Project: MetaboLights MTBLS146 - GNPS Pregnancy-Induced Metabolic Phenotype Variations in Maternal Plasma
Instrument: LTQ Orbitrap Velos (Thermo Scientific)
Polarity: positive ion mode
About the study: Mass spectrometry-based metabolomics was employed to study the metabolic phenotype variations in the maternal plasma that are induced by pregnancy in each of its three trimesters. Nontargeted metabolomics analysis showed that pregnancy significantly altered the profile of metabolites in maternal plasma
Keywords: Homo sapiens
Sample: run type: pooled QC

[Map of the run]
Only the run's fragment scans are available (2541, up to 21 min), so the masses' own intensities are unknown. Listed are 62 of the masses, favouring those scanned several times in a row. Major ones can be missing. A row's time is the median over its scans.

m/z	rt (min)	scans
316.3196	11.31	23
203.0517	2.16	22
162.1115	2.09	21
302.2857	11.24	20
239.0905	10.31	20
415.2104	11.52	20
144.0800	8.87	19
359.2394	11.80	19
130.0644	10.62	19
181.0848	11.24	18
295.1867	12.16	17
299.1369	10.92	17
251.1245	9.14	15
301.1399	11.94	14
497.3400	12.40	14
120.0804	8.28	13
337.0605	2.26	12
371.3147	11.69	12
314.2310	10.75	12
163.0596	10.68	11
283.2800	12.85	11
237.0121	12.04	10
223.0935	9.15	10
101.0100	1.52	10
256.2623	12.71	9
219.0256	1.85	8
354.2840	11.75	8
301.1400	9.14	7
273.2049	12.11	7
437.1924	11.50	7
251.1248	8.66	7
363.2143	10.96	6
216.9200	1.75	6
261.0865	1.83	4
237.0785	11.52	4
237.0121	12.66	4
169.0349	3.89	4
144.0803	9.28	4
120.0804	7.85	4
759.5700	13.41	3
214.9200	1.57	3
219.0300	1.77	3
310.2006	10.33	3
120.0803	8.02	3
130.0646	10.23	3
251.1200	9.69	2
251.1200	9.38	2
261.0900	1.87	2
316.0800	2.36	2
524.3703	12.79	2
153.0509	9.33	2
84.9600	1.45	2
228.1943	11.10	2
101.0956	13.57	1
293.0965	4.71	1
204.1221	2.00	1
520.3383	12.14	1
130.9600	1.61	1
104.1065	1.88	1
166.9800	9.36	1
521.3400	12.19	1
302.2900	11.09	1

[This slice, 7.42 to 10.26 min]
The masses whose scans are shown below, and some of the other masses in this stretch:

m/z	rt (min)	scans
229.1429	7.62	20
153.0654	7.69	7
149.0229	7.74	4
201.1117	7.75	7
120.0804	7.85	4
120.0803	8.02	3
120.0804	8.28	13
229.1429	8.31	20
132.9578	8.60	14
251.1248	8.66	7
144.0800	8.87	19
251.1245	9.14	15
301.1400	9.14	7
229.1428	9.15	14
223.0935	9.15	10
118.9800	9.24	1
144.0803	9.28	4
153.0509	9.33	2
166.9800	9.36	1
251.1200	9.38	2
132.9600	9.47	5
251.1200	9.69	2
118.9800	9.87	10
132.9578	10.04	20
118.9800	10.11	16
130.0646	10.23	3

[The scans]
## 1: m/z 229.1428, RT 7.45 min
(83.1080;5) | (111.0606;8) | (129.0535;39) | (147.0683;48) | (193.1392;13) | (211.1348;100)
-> Tentative composition C12H21O4+. This scan alone may not settle the call. Estimated probability 0.79.
Peaks: 211.1348 C12H19O3+ | 129.0535 C6H9O3+

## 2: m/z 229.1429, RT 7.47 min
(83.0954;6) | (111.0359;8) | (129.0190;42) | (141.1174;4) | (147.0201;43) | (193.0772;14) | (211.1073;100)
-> Tentative composition C12H21O4+. This scan alone may not settle the call. Much of the strong signal is not assigned to this ion.

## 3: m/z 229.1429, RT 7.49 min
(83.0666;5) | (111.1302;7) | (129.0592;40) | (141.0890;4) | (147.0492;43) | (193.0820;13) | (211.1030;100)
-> Tentative composition C12H21O4+. This scan alone may not settle the call. Much of the strong signal is not assigned to this ion.

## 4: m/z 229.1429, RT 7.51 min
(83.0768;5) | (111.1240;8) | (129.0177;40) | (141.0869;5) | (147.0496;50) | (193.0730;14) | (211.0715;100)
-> Tentative composition C12H21O4+. This scan alone may not settle the call. Much of the strong signal is not assigned to this ion.

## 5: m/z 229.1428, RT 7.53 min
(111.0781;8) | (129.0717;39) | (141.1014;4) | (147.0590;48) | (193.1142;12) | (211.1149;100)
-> Ion formula C12H21O4+; adduct and structure open. This scan alone may not settle the call. Much of the strong signal is not assigned to this ion.

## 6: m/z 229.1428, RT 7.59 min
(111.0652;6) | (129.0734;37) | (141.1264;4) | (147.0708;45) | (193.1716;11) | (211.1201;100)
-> Tentative composition C12H21O4+. This scan alone may not settle the call. Much of the strong signal is not assigned to this ion.

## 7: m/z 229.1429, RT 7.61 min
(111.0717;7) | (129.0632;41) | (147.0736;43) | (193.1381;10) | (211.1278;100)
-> Ion C12H21O4+, likely [M+H]+ of C12H20O4; structure open. Much of the strong signal is not assigned to this ion.

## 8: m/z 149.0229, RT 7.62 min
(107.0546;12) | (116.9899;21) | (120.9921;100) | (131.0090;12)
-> Tentative composition C8H5O3+. This scan alone may not settle the call. Estimated probability 0.58.

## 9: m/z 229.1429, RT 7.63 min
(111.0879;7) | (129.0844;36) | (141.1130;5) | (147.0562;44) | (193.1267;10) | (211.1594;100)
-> Tentative composition C12H21O4+. This scan alone may not settle the call. Much of the strong signal is not assigned to this ion.

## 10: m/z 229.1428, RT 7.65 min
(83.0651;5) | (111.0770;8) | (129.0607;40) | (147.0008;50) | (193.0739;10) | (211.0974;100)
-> Tentative composition C12H21O4+. This scan alone may not settle the call. Much of the strong signal is not assigned to this ion.

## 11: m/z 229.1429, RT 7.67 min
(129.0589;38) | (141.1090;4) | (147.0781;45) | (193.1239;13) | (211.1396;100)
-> Tentative composition C12H21O4+. This scan alone may not settle the call. Much of the strong signal is not assigned to this ion.

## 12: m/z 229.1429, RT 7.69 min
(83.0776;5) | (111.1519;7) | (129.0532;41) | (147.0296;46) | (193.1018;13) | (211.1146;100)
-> Tentative composition C12H21O4+. This scan alone may not settle the call. Much of the strong signal is not assigned to this ion.

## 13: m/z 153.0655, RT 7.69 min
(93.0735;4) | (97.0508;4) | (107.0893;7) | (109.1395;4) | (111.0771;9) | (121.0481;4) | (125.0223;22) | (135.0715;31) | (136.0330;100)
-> Tentative composition C7H9N2O2+. This scan alone may not settle the call. Much of the strong signal is not assigned to this ion.

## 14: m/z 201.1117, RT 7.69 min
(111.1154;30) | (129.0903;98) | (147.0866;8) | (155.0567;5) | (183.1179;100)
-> Tentative composition C10H17O4+. This scan alone may not settle the call. Estimated probability 0.68.
Peaks: 129.0903 C7H13O2+ | 111.1154 C8H15+

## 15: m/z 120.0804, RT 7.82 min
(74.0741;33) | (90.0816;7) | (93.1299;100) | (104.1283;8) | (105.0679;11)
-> Tentative composition C8H10N+. This scan alone may not settle the call. Much of the strong signal is not assigned to this ion.

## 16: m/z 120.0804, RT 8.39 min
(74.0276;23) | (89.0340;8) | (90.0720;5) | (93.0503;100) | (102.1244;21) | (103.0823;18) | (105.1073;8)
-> Tentative composition C8H10N+. This scan alone may not settle the call. Much of the strong signal is not assigned to this ion.

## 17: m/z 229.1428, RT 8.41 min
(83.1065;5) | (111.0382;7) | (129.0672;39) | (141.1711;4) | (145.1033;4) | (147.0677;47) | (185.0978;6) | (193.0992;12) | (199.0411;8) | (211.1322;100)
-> Tentative composition C12H21O4+. This scan alone may not settle the call. Estimated probability 0.70.
Peaks: 211.1322 C12H19O3+

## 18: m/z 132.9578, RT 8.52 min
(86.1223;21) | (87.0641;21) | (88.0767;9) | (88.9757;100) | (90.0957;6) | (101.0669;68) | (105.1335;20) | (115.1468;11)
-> Likely inorganic or metal-containing ion. This scan alone may not settle the call. Estimated probability 0.72.

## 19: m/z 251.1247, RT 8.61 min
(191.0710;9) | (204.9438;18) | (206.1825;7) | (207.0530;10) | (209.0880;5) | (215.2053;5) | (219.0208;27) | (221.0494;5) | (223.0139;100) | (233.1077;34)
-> Ion formula C12H20NaO4+; adduct and structure open. Another ion of the same compound would help confirm this. Much of the strong signal is not assigned to this ion.

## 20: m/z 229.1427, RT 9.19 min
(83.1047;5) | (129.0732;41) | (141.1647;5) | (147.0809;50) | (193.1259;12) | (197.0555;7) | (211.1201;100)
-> Tentative composition C12H21O4+. This scan alone may not settle the call. Much of the strong signal is not assigned to this ion.

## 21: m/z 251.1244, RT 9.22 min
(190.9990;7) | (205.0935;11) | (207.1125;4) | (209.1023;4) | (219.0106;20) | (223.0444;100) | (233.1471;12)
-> Tentative composition C12H20NaO4+. Another ion of the same compound would help confirm this. Much of the strong signal is not assigned to this ion.

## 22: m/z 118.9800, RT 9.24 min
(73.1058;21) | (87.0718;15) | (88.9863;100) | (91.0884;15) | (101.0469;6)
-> Likely inorganic or metal-containing ion. This scan alone may not settle the call. Estimated probability 0.78.

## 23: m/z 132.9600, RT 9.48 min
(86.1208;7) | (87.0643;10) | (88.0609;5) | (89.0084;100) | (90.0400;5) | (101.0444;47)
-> Likely inorganic or metal-containing ion. This scan alone may not settle the call. Estimated probability 0.78.

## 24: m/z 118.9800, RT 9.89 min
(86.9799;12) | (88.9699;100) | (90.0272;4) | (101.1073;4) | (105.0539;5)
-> Likely inorganic or metal-containing ion. This scan alone may not settle the call. Estimated probability 0.78.

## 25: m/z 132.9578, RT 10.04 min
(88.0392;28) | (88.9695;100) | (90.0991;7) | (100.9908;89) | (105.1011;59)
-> Likely inorganic or metal-containing ion. This scan alone may not settle the call. Estimated probability 0.63.

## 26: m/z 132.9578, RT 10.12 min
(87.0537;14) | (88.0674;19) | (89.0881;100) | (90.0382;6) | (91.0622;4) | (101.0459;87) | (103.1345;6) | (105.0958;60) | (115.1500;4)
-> Likely inorganic or metal-containing ion. This scan alone may not settle the call. Estimated probability 0.73.

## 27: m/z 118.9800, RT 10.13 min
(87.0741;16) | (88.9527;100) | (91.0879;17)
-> Likely inorganic or metal-containing ion. This scan alone may not settle the call. Estimated probability 0.78.

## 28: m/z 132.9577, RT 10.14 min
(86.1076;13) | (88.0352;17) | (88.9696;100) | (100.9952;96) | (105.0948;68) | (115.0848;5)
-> Likely inorganic or metal-containing ion. This scan alone may not settle the call. Estimated probability 0.78.

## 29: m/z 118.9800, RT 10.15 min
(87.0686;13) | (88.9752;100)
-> Likely inorganic or metal-containing ion. This scan alone may not settle the call. Estimated probability 0.78.

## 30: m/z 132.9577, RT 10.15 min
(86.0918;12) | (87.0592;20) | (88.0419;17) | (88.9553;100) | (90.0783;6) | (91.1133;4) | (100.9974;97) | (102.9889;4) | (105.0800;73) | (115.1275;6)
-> Likely inorganic or metal-containing ion. This scan alone may not settle the call. Estimated probability 0.72.

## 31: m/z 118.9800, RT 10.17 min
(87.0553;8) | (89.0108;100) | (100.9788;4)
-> Likely inorganic or metal-containing ion. This scan alone may not settle the call. Estimated probability 0.78.

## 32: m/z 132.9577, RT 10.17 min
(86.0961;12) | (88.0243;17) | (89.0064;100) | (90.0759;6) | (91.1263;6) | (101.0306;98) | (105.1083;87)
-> Likely inorganic or metal-containing ion. This scan alone may not settle the call. Estimated probability 0.64.

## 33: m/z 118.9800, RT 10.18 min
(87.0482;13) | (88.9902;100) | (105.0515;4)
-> Likely inorganic or metal-containing ion. This scan alone may not settle the call. Estimated probability 0.78.

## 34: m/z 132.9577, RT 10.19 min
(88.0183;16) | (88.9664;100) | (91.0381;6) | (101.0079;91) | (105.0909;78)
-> Likely inorganic or metal-containing ion. This scan alone may not settle the call. Estimated probability 0.56.

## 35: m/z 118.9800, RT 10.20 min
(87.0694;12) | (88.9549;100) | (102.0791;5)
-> Likely inorganic or metal-containing ion. This scan alone may not settle the call. Estimated probability 0.78.

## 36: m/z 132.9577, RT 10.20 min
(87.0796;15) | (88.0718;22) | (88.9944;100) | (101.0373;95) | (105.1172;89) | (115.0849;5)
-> Likely inorganic or metal-containing ion. This scan alone may not settle the call. Estimated probability 0.71.

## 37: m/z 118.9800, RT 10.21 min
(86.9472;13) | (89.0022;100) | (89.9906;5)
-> Likely inorganic or metal-containing ion. This scan alone may not settle the call. Estimated probability 0.78.

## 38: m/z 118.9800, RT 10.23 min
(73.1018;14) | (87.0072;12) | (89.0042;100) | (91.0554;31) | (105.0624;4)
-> Likely inorganic or metal-containing ion. This scan alone may not settle the call. Estimated probability 0.78.

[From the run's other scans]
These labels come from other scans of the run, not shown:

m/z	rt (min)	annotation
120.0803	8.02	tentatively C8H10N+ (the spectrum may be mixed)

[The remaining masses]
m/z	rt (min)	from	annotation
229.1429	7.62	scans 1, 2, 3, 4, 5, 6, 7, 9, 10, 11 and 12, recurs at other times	probably C12H20O4 [M+H]+ (the spectrum may be mixed) (perhaps background, or a peak's tail)
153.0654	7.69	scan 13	tentatively C7H9N2O2+ (the spectrum may be mixed)
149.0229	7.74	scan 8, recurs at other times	tentatively C8H5O3+ (perhaps background, or a peak's tail)
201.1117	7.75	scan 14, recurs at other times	tentatively C10H17O4+ (perhaps background, or a peak's tail)
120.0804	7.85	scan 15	tentatively C8H10N+ (the spectrum may be mixed)
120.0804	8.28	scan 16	tentatively C8H10N+ (the spectrum may be mixed)
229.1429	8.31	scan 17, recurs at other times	tentatively C12H21O4+ (perhaps background, or a peak's tail)
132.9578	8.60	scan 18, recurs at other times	probably an inorganic or metal-containing ion (perhaps background, or a peak's tail)
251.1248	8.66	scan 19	probably C12H20NaO4+ (the spectrum may be mixed)
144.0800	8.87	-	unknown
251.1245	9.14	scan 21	tentatively C12H20NaO4+ (the spectrum may be mixed)
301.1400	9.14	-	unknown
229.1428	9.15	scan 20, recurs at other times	tentatively C12H21O4+ (the spectrum may be mixed) (perhaps background, or a peak's tail)
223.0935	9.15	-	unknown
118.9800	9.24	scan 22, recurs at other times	probably an inorganic or metal-containing ion (perhaps background, or a peak's tail)
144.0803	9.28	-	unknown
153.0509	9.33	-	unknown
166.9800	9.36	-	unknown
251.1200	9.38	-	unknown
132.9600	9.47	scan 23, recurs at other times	probably an inorganic or metal-containing ion (perhaps background, or a peak's tail)
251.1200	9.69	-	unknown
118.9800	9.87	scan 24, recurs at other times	probably an inorganic or metal-containing ion (perhaps background, or a peak's tail)
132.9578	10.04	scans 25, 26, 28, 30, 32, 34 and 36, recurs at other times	probably an inorganic or metal-containing ion (perhaps background, or a peak's tail)
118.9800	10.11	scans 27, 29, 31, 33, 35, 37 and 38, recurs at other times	probably an inorganic or metal-containing ion (perhaps background, or a peak's tail)
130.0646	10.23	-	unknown